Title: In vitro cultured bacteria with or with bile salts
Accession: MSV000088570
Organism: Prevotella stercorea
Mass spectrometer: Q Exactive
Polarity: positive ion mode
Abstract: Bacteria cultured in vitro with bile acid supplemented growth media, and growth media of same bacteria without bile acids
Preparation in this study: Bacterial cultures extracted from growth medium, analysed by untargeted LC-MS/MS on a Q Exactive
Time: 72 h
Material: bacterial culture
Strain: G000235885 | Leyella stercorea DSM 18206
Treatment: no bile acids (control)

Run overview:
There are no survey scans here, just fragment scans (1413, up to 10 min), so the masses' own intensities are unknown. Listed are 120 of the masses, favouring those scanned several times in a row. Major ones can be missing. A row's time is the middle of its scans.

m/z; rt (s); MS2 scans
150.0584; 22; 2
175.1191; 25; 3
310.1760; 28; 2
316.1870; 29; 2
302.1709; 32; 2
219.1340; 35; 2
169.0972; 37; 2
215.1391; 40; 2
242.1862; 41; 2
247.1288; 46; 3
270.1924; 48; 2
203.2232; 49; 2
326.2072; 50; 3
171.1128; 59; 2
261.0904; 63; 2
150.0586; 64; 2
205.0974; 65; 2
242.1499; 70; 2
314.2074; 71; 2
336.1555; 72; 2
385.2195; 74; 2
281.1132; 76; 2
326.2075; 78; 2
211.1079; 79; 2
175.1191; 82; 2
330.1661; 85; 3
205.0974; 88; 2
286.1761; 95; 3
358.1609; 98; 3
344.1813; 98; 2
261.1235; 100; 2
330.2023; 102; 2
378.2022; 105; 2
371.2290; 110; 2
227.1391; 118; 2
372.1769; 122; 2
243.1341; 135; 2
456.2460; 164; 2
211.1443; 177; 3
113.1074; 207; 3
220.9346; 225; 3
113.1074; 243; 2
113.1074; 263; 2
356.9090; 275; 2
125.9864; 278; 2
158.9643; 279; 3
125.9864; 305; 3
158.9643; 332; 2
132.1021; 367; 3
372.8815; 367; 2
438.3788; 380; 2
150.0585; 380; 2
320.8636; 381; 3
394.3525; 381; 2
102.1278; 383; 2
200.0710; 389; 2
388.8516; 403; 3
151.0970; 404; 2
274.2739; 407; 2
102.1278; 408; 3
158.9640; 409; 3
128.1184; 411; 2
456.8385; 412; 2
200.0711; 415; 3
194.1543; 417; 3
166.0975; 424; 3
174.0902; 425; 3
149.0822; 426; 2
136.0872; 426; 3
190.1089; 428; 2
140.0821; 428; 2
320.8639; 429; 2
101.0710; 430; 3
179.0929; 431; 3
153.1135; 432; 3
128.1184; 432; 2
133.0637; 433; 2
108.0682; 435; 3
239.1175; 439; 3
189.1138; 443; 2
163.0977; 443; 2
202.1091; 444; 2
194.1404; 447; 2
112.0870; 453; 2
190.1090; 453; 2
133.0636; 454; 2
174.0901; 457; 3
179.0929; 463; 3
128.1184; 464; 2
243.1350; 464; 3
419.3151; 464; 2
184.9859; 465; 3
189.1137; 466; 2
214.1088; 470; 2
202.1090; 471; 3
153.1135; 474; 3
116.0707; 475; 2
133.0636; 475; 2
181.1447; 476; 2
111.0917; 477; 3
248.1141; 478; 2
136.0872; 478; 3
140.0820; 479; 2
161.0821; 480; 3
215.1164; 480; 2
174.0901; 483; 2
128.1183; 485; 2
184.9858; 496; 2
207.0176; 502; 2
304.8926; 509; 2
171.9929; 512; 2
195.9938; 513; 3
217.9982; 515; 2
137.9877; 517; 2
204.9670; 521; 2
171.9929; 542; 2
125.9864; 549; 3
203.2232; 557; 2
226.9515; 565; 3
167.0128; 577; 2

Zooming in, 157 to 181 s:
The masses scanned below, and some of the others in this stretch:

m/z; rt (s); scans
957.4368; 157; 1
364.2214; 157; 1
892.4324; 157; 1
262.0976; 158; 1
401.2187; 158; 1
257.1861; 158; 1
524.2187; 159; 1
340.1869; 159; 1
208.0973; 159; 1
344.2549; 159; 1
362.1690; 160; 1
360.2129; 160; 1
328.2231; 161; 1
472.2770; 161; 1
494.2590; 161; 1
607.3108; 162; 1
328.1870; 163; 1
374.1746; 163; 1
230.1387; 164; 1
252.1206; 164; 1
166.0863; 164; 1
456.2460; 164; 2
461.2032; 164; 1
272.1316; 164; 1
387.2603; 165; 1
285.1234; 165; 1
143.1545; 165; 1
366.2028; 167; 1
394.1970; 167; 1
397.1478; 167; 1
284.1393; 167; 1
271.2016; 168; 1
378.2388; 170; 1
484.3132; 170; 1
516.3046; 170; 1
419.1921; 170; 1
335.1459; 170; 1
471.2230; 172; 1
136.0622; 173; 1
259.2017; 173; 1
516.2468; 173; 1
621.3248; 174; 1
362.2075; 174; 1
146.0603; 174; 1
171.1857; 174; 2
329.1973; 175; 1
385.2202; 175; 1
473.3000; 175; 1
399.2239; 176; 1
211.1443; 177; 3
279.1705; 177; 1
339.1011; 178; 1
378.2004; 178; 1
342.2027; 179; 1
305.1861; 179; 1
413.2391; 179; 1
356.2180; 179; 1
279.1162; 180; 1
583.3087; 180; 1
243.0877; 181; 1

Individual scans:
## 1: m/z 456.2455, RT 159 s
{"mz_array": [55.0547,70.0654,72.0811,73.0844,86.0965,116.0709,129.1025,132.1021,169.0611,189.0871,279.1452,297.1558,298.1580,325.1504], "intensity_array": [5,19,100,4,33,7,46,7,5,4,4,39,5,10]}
Ion C20H34N5O7+, likely [M+H]+ of C20H33N5O7; structure open. (p = 0.74).
Annotated peaks:
  55.0547: C4H7+
  70.0654: C4H8N+
  72.0811: C4H10N+
  86.0965: C5H12N+
  116.0709: C5H10NO2+
  129.1025: C6H13N2O+
  132.1021: C6H14NO2+
  169.0611: C7H9N2O3+
  189.0871: C7H13N2O4+
  297.1558: C13H21N4O4+
  325.1504: C14H21N4O5+

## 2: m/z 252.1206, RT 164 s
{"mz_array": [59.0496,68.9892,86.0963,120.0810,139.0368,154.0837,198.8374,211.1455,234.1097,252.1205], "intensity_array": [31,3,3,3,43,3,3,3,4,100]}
Ion C11H19NNaO4+, likely [M+Na]+ of C11H19NO4; structure open. (p = 0.97).
Annotated peaks:
  59.0496: C3H7O+
  86.0963: C5H12N+
  120.0810: C8H10N+
  139.0368: C5H8NaO3+
  154.0837: C6H13NNaO2+ loss of C5H6O2
  234.1097: C11H17NNaO3+ loss of H2O
  252.1205: C11H19NNaO4+ precursor

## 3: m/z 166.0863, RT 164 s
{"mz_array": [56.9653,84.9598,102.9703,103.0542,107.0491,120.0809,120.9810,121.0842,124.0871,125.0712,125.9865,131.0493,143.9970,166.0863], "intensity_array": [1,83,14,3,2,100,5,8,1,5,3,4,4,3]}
[M+H]+ of C9H11NO2; best candidate, uncertain: Phenylalanine, NC(Cc1ccccc1)C(=O)O. (p = 0.50).
Annotated peaks:
  120.0809: C8H10N+ loss of CH2O2
  166.0863: C9H12NO2+ precursor
Structure candidates for C9H11NO2 [M+H]+, most likely first:
  Phenylalanine, NC(Cc1ccccc1)C(=O)O (50%)
  not listed (50%)

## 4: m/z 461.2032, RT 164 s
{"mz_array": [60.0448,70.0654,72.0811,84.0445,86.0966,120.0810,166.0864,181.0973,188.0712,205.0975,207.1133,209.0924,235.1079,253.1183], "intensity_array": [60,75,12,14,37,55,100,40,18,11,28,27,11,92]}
Ion C22H29N4O7+, likely [M+H]+ of C22H28N4O7; structure open. (p = 0.76).
Annotated peaks:
  60.0448: C2H6NO+
  70.0654: C4H8N+
  72.0811: C4H10N+
  84.0445: C4H6NO+
  86.0966: C5H12N+
  120.0810: C8H10N+
  166.0864: C9H12NO2+
  181.0973: C9H13N2O2+
  188.0712: C11H10NO2+
  205.0975: C11H13N2O2+
  207.1133: C11H15N2O2+
  209.0924: C10H13N2O3+
  235.1079: C12H15N2O3+
  253.1183: C12H17N2O4+

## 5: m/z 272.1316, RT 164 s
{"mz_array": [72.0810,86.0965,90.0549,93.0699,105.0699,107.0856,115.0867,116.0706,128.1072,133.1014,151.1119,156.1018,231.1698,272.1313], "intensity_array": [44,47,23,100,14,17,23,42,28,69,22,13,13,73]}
Best ion formula, uncertain: C13H22NO3S+. (p = 0.65).
Annotated peaks:
  72.0810: C4H10N+
  86.0965: C5H12N+
  90.0549: C3H8NO2+
  93.0699: C7H9+
  105.0699: C8H9+
  107.0856: C8H11+
  116.0706: C5H10NO2+
  128.1072: C7H14NO+
  133.1014: C10H13+
  151.1119: C10H15O+
  156.1018: C8H14NO2+
  272.1313: C13H22NO3S+ precursor

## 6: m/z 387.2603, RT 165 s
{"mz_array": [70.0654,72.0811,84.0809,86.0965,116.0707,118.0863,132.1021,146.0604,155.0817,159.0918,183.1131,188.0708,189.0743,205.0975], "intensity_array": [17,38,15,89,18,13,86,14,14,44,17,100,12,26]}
Best ion formula, uncertain: C18H35N4O5+. Another ion of the same compound would help confirm this. (p = 0.60).
Annotated peaks:
  70.0654: C4H8N+
  72.0811: C4H10N+
  84.0809: C5H10N+
  86.0965: C5H12N+
  116.0707: C5H10NO2+
  118.0863: C5H12NO2+
  132.1021: C6H14NO2+
  146.0604: C9H8NO+
  155.0817: C7H11N2O2+
  159.0918: C10H11N2+
  183.1131: C9H15N2O2+
  188.0708: C11H10NO2+
  205.0975: C11H13N2O2+

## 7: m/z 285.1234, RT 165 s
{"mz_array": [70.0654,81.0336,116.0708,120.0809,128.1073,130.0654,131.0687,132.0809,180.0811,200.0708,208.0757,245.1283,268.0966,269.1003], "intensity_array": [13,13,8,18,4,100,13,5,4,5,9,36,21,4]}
Ion C16H17N2O3+, likely [M+H]+ of C16H16N2O3; structure open. (p = 0.90).
Annotated peaks:
  70.0654: C4H8N+
  81.0336: C5H5O+
  116.0708: C5H10NO2+
  120.0809: C8H10N+
  130.0654: C9H8N+
  132.0809: C9H10N+
  180.0811: C13H10N+
  200.0708: C12H10NO2+ loss of C4H7NO
  208.0757: C14H10NO+ loss of C2H7NO2
  268.0966: C16H14NO3+ loss of NH3

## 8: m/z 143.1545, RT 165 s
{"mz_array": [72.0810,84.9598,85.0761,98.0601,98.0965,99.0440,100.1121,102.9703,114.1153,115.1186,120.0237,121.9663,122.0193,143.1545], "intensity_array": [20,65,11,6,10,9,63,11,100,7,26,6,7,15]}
Ion C8H19N2+, likely [M+H]+ of C8H18N2; structure open. (p = 0.74).
Annotated peaks:
  72.0810: C4H10N+ loss of C4H9N
  85.0761: C4H9N2+ loss of C4H10
  98.0965: C6H12N+ loss of C2H7N
  100.1121: C6H14N+ loss of C2H5N
  143.1545: C8H19N2+ precursor

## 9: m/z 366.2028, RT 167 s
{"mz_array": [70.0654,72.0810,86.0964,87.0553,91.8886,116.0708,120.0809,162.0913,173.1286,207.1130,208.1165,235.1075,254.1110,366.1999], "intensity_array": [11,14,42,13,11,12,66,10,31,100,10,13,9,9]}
Ion C18H28N3O5+, likely [M+H]+ of C18H27N3O5; structure open. (p = 0.95).
Annotated peaks:
  70.0654: C4H8N+
  72.0810: C4H10N+
  86.0964: C5H12N+
  87.0553: C3H7N2O+
  116.0708: C5H10NO2+
  120.0809: C8H10N+
  162.0913: C10H12NO+
  173.1286: C8H17N2O2+
  207.1130: C11H15N2O2+
  235.1075: C12H15N2O3+
  366.1999: C18H28N3O5+ precursor
Structure candidates for C18H27N3O5 [M+H]+, most likely first:
  Ser-Phe-Leu, CC(C)CC(NC(=O)C(Cc1ccccc1)NC(=O)C(N)CO)C(=O)O (20%)
  Ser-Phe-Ile, CCC(C)C(NC(=O)C(Cc1ccccc1)NC(=O)C(N)CO)C(=O)O (14%)
  not listed (66%)

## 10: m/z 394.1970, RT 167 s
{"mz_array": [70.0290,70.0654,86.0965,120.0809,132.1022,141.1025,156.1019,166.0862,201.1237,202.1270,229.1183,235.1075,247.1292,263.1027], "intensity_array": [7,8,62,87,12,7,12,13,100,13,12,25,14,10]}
Ion C19H28N3O6+, likely [M+H]+ of C19H27N3O6; structure open. (p = 0.96). Class: Polypeptides.
Annotated peaks:
  70.0290: C3H4NO+
  70.0654: C4H8N+
  86.0965: C5H12N+
  120.0809: C8H10N+
  132.1022: C6H14NO2+
  141.1025: C7H13N2O+
  156.1019: C8H14NO2+
  166.0862: C9H12NO2+
  201.1237: C9H17N2O3+
  229.1183: C10H17N2O4+
  235.1075: C12H15N2O3+
  247.1292: C10H19N2O5+
  263.1027: C13H15N2O4+
Structure candidates for C19H27N3O6 [M+H]+, most likely first:
  Phe-Asp-Ile, CCC(C)C(NC(=O)C(CC(=O)O)NC(=O)C(N)Cc1ccccc1)C(=O)O (19%)
  Phe-Asp-Leu, CC(C)CC(NC(=O)C(CC(=O)O)NC(=O)C(N)Cc1ccccc1)C(=O)O (13%)
  not listed (68%)

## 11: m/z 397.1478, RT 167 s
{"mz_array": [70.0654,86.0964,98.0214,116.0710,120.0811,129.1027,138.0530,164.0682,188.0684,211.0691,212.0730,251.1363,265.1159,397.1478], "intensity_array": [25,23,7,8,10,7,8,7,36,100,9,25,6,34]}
Ion C18H22N4NaO5+, likely [M+Na]+ of C18H22N4O5; structure open. Another ion of the same compound would help confirm this. (p = 0.73).
Annotated peaks:
  70.0654: C4H8N+
  86.0964: C5H12N+
  98.0214: C2H5NNaO2+
  116.0710: C5H10NO2+
  120.0811: C8H10N+
  129.1027: C6H13N2O+
  138.0530: C5H9NNaO2+
  164.0682: C7H11NNaO2+
  188.0684: C9H11NNaO2+
  211.0691: C7H12N2NaO4+
  265.1159: C11H18N2NaO4+
  397.1478: C18H22N4NaO5+ precursor

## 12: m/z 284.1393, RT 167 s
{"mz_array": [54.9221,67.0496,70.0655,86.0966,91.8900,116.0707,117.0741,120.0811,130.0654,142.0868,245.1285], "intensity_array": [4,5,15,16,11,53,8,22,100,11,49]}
Likely cyclo(L-Trp-L-Pro), O=C1NC(Cc2c[nH]c3ccccc23)C(=O)N2CCCC12 or a close isomer (C16H17N3O2, [M+H]+). (p = 0.78).
Annotated peaks:
  70.0655: C4H8N+
  86.0966: C5H12N+
  116.0707: C5H10NO2+
  120.0811: C8H10N+
  130.0654: C9H8N+
  142.0868: C7H12NO2+
  245.1285: C14H17N2O2+ loss of C2HN

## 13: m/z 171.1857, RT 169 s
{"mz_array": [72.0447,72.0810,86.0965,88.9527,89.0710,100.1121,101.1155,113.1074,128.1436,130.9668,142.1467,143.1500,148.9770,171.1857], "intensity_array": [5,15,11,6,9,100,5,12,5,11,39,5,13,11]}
Ion C10H23N2+, likely [M+H]+ of C10H22N2; structure open. (p = 0.88).
Annotated peaks:
  72.0810: C4H10N+ loss of C6H13N
  86.0965: C5H12N+ loss of C5H11N
  100.1121: C6H14N+ loss of C4H9N
  113.1074: C6H13N2+ loss of C4H10
  128.1436: C8H18N+ loss of C2H5N
  171.1857: C10H23N2+ precursor
Structure candidates for C10H22N2 [M+H]+, most likely first:
  N,N,N',N'-tetraethylethene-1,2-diamine, CCN(C=CN(CC)CC)CC (17%)
  not listed (83%)

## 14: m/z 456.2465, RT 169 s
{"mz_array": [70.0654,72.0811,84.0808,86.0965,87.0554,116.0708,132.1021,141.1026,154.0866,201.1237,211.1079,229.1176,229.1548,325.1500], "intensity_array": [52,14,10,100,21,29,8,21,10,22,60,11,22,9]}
Best ion formula, uncertain: C20H34N5O7+. This scan alone may not settle the call. (p = 0.58).
Annotated peaks:
  70.0654: C4H8N+
  72.0811: C4H10N+
  84.0808: C5H10N+
  86.0965: C5H12N+
  87.0554: C3H7N2O+
  116.0708: C5H10NO2+
  132.1021: C6H14NO2+
  141.1026: C7H13N2O+
  154.0866: C8H12NO2+
  201.1237: C9H17N2O3+
  211.1079: C10H15N2O3+
  229.1176: C10H17N2O4+
  229.1548: C11H21N2O3+
  325.1500: C14H21N4O5+

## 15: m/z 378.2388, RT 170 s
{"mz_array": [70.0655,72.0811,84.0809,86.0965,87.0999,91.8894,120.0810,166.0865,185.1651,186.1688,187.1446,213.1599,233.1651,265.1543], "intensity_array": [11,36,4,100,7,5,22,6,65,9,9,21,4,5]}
Ion C20H32N3O4+, likely [M+H]+ of C20H31N3O4; structure open. (p = 0.97).
Annotated peaks:
  70.0655: C4H8N+
  72.0811: C4H10N+
  86.0965: C5H12N+
  120.0810: C8H10N+
  166.0865: C9H12NO2+
  185.1651: C10H21N2O+
  187.1446: C9H19N2O2+
  213.1599: C11H21N2O2+
  265.1543: C14H21N2O3+
Structure candidates for C20H31N3O4 [M+H]+, most likely first:
  Ile-Val-Phe, CCC(C)C(N)C(=O)NC(C(=O)NC(Cc1ccccc1)C(=O)O)C(C)C (44%)
  Leu-Val-Phe, CC(C)CC(N)C(=O)NC(C(=O)NC(Cc1ccccc1)C(=O)O)C(C)C (4%)
  Val-Ile-Phe, CCC(C)C(NC(=O)C(N)C(C)C)C(=O)NC(Cc1ccccc1)C(=O)O (3%)
  not listed (49%)

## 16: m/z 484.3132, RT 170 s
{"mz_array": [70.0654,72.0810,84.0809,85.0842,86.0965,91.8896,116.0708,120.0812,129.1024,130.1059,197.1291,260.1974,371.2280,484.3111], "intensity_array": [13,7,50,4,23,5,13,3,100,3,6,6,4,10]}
Ion C23H42N5O6+, likely [M+H]+ of C23H41N5O6; structure open. (p = 0.84).
Annotated peaks:
  70.0654: C4H8N+
  72.0810: C4H10N+
  84.0809: C5H10N+
  86.0965: C5H12N+
  116.0708: C5H10NO2+
  129.1024: C6H13N2O+
  197.1291: C10H17N2O2+
  260.1974: C12H26N3O3+
  484.3111: C23H42N5O6+ precursor

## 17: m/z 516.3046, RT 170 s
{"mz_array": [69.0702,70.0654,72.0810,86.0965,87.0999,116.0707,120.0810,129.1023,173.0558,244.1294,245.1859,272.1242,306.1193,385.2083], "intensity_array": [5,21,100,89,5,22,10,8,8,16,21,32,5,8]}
By mass alone: 173.0558 C6H9N2O4+, 129.1023 C6H13N2O+, 120.0810 C8H10N+, 116.0707 C5H10NO2+, 86.0965 C5H12N+, 72.0810 C4H10N+, 70.0654 C4H8N+, 69.0702 C5H9+. Commonly read as 86.0965 (leucine or isoleucine immonium), 70.0654 (proline immonium), though other structures fit. No confident formula. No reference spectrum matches.

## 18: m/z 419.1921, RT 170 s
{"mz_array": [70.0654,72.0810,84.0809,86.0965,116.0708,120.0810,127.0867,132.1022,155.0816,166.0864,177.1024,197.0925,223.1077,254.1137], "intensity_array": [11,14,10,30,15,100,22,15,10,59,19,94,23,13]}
Ion C20H27N4O6+, likely [M+H]+ of C20H26N4O6; structure open. (p = 0.93).
Annotated peaks:
  70.0654: C4H8N+
  72.0810: C4H10N+
  84.0809: C5H10N+
  86.0965: C5H12N+
  116.0708: C5H10NO2+
  120.0810: C8H10N+
  127.0867: C6H11N2O+
  132.1022: C6H14NO2+
  155.0816: C7H11N2O2+
  166.0864: C9H12NO2+
  177.1024: C10H13N2O+
  197.0925: C9H13N2O3+
  223.1077: C11H15N2O3+
  254.1137: C11H16N3O4+

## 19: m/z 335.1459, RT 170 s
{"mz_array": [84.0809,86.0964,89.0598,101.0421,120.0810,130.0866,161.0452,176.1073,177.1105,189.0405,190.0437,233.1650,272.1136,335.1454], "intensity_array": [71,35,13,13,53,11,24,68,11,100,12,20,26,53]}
Best ion formula, uncertain: C14H27N2O3S2+. The call may need more than this one scan. (p = 0.65).
Annotated peaks:
  84.0809: C5H10N+
  86.0964: C5H12N+
  101.0421: C5H9S+
  120.0810: C8H10N+
  130.0866: C6H12NO2+
  161.0452: C7H13S2+
  176.1073: C11H14NO+
  189.0405: C8H13OS2+
  233.1650: C14H21N2O+
  272.1136: C13H22NOS2+ loss of CH5NO2
  335.1454: C14H27N2O3S2+ precursor
Structure candidates for C14H26N2O3S2 [M+H]+, most likely first:
  Lipoyllysine, NC(CCCCNC(=O)CCCCC1CCSS1)C(=O)O (35%)
  not listed (65%)

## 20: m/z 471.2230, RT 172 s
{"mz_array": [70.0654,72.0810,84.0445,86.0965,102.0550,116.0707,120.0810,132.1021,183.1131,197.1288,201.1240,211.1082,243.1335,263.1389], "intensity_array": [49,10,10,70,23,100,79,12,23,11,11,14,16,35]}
Ion C24H31N4O6+, likely [M+H]+ of C24H30N4O6; structure open. (p = 0.89). Class: Polypeptides.
Annotated peaks:
  70.0654: C4H8N+
  72.0810: C4H10N+
  84.0445: C4H6NO+
  86.0965: C5H12N+
  102.0550: C4H8NO2+
  116.0707: C5H10NO2+
  120.0810: C8H10N+
  132.1021: C6H14NO2+
  183.1131: C9H15N2O2+
  197.1288: C10H17N2O2+
  201.1240: C9H17N2O3+
  211.1082: C10H15N2O3+
  243.1335: C11H19N2O4+
  263.1389: C14H19N2O3+
Structure candidates, most likely first:
  O=C1CCC(C(=O)N2CCCC2C(=O)NC(Cc2ccccc2)C(=O)N2CCCC2C(=O)O)N1 as [M+H]+ (in silico) (7%)
  O=C1CCC(C(=O)N2CCCC2C(=O)N2CCCC2C(=O)NC(Cc2ccccc2)C(=O)O)N1 as [M+H]+ (in silico) (5%)
  NC(CCC(=O)O)C(=O)N1CCCC1C(=O)NC(Cc1ccccc1)C(=O)N1CCCC1C(=O)O as [M+H-H2O]+ (in silico) (3%)
  not listed (85%)

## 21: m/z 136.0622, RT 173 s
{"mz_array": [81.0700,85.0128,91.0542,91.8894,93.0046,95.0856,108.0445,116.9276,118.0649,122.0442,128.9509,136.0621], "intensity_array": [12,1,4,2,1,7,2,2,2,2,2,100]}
Best ion formula, uncertain: C5H6N5+. This scan alone may not settle the call.

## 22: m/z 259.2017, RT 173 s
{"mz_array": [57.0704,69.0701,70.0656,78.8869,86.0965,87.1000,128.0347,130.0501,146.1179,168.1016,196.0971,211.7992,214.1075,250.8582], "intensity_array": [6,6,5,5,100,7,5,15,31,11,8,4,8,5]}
Ion C13H27N2O3+, likely [M+H]+ of C13H26N2O3; structure open. (p = 0.95). Class: Carboxylic acids and derivatives.
Annotated peaks:
  57.0704: C4H9+
  69.0701: C5H9+
  70.0656: C4H8N+
  86.0965: C5H12N+
  128.0347: C5H6NO3+
  130.0501: C5H8NO3+
  146.1179: C7H16NO2+

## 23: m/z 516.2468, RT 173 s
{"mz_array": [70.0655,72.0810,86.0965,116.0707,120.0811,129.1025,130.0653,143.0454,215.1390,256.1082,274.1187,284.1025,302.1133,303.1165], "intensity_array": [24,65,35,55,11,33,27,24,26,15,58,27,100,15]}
Ion C25H34N5O7+, likely [M+H]+ of C25H33N5O7; structure open. (p = 0.98).
Annotated peaks:
  70.0655: C4H8N+
  72.0810: C4H10N+
  86.0965: C5H12N+
  116.0707: C5H10NO2+
  120.0811: C8H10N+
  129.1025: C6H13N2O+
  130.0653: C9H8N+
  143.0454: C5H7N2O3+
  215.1390: C10H19N2O3+
  256.1082: C14H14N3O2+
  274.1187: C14H16N3O3+
  284.1025: C15H14N3O3+
  302.1133: C15H16N3O4+
Structure candidates for C25H33N5O7 [M+H]+, most likely first:
  CC(C)C(NC(=O)C(Cc1c[nH]c2ccccc12)NC(=O)C(N)CC(=O)O)C(=O)N1CCCC1C(=O)O (in silico) (22%)
  not listed (78%)

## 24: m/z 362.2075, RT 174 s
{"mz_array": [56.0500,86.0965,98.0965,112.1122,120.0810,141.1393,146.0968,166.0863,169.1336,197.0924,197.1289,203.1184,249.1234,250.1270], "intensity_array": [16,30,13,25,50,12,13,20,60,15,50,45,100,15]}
Best ion formula, uncertain: C19H28N3O4+. This scan alone may not settle the call. (p = 0.70).
Annotated peaks:
  56.0500: C3H6N+
  86.0965: C5H12N+
  98.0965: C6H12N+
  112.1122: C7H14N+
  120.0810: C8H10N+
  141.1393: C8H17N2+
  146.0968: C10H12N+
  166.0863: C9H12NO2+
  169.1336: C9H17N2O+
  197.0924: C9H13N2O3+
  197.1289: C10H17N2O2+
  203.1184: C12H15N2O+
  249.1234: C13H17N2O3+

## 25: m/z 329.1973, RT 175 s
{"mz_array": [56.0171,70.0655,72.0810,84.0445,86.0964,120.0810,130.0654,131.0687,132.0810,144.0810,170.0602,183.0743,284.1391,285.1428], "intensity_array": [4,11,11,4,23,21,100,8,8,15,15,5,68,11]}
Best ion formula, uncertain: C18H25N4O2+. (p = 0.51).
Annotated peaks:
  70.0655: C4H8N+
  72.0810: C4H10N+
  84.0445: C4H6NO+
  86.0964: C5H12N+
  120.0810: C8H10N+
  130.0654: C9H8N+
  132.0810: C9H10N+
  144.0810: C10H10N+
  170.0602: C11H8NO+
  284.1391: C16H18N3O2+ loss of C2H7N

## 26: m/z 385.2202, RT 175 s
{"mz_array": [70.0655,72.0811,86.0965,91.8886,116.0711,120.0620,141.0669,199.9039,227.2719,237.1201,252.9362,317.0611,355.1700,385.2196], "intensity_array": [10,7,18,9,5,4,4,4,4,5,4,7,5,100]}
By mass alone: 116.0711 C5H10NO2+, 86.0965 C5H12N+, 72.0811 C4H10N+, 70.0655 C4H8N+. Commonly read as 86.0965 (leucine or isoleucine immonium), 70.0655 (proline immonium), though other structures fit. No confident formula. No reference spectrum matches.

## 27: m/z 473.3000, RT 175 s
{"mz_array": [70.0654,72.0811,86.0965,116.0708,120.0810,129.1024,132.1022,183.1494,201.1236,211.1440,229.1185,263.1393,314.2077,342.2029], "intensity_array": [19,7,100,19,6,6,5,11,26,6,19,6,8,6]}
By mass alone: 132.1022 C6H14NO2+, 129.1024 C6H13N2O+, 120.0810 C8H10N+, 116.0708 C5H10NO2+, 86.0965 C5H12N+, 72.0811 C4H10N+, 70.0654 C4H8N+. Commonly read as 86.0965 (leucine or isoleucine immonium), 70.0654 (proline immonium), though other structures fit. Candidate ion formulas, none certain: C27H41N2O5+, score 0.14. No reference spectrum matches.

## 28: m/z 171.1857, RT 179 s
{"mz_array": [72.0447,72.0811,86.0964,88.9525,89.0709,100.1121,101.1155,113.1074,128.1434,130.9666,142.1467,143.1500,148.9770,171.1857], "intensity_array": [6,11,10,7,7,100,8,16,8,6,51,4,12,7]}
Ion C10H23N2+, likely [M+H]+ of C10H22N2; structure open. (p = 0.89).
Annotated peaks:
  72.0811: C4H10N+ loss of C6H13N
  86.0964: C5H12N+ loss of C5H11N
  100.1121: C6H14N+ loss of C4H9N
  113.1074: C6H13N2+ loss of C4H10
  128.1434: C8H18N+ loss of C2H5N
  171.1857: C10H23N2+ precursor
Structure candidates for C10H22N2 [M+H]+, most likely first:
  N,N,N',N'-tetraethylethene-1,2-diamine, CCN(C=CN(CC)CC)CC (17%)
  not listed (83%)

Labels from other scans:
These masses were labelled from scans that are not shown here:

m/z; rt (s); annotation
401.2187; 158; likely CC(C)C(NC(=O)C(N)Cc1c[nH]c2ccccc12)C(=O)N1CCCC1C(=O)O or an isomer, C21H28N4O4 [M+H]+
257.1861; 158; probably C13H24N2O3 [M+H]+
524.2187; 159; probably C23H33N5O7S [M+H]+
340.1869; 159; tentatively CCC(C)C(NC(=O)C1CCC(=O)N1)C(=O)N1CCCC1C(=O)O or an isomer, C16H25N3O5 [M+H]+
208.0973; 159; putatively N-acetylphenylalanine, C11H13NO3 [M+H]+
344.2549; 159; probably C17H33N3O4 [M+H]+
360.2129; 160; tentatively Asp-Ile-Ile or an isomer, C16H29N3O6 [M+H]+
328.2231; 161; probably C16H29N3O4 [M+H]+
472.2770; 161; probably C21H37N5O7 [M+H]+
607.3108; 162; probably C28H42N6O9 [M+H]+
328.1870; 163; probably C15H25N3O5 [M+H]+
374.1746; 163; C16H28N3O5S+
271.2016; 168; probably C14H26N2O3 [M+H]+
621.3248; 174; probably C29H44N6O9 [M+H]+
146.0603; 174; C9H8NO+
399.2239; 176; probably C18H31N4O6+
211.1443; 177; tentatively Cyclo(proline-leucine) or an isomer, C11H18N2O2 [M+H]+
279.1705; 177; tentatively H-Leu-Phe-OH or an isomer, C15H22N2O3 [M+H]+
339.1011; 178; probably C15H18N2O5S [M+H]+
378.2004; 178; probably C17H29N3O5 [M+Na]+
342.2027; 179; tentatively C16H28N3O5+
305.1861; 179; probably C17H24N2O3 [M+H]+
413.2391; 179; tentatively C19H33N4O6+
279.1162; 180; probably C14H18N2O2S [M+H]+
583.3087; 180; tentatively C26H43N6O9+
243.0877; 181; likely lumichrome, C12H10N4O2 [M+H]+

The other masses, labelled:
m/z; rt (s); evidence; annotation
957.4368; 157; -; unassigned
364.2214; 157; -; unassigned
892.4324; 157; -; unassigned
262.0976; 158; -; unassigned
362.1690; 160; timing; probably [M+Na]+ of the molecule that gives 340.1869 (tentatively CCC(C)C(NC(=O)C1CCC(=O)N1)C(=O)N1CCCC1C(=O)O or an isomer)
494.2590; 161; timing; probably [M+Na]+ of the molecule that gives 472.2770 (C21H37N5O7)
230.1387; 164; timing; probably [M+H]+ of the molecule that gives 252.1206 (C11H19NO4)
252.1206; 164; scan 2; probably C11H19NO4 [M+Na]+
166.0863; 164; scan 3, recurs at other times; tentatively Phenylalanine, C9H11NO2 [M+H]+ (perhaps background, or a peak's tail)
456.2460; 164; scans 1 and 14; probably C20H33N5O7 [M+H]+
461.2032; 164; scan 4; probably C22H28N4O7 [M+H]+
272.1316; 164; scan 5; tentatively C13H22NO3S+
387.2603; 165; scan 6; tentatively C18H35N4O5+
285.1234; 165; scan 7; probably C16H16N2O3 [M+H]+
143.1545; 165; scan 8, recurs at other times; probably C8H18N2 [M+H]+ (perhaps background, or a peak's tail)
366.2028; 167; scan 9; probably C18H27N3O5 [M+H]+
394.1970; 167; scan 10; probably C19H27N3O6 [M+H]+
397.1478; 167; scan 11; probably C18H22N4O5 [M+Na]+
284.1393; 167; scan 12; likely cyclo(L-Trp-L-Pro) or an isomer, C16H17N3O2 [M+H]+
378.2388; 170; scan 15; probably C20H31N3O4 [M+H]+
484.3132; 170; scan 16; probably C23H41N5O6 [M+H]+
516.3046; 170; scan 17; unassigned
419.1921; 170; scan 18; probably C20H26N4O6 [M+H]+
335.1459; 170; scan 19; tentatively C14H27N2O3S2+
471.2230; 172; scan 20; probably C24H30N4O6 [M+H]+
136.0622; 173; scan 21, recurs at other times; tentatively C5H6N5+ (perhaps background, or a peak's tail)
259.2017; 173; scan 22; probably C13H26N2O3 [M+H]+
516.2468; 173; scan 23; probably C25H33N5O7 [M+H]+
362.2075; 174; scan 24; tentatively C19H28N3O4+
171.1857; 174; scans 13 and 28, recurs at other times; probably C10H22N2 [M+H]+ (perhaps background, or a peak's tail)
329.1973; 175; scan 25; tentatively C18H25N4O2+
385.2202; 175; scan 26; unassigned
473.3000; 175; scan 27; unassigned
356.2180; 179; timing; probably [M+H]+ of the molecule that gives 378.2004 (C17H29N3O5)

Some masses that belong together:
- At 159 s, 2 masses probably come from one molecule, tentatively CCC(C)C(NC(=O)C1CCC(=O)N1)C(=O)N1CCCC1C(=O)O or an isomer (C16H25N3O5): 340.1869 [M+H]+ and 362.1690 [M+Na]+.
- At 161 s, 2 masses probably come from one molecule, C21H37N5O7: 472.2770 [M+H]+ and 494.2590 [M+Na]+.
- At 164 s, 2 masses probably come from one molecule, C11H19NO4: 252.1206 [M+Na]+ and 230.1387 [M+H]+.
- At 178 s, 2 masses probably come from one molecule, C17H29N3O5: 378.2004 [M+Na]+ and 356.2180 [M+H]+.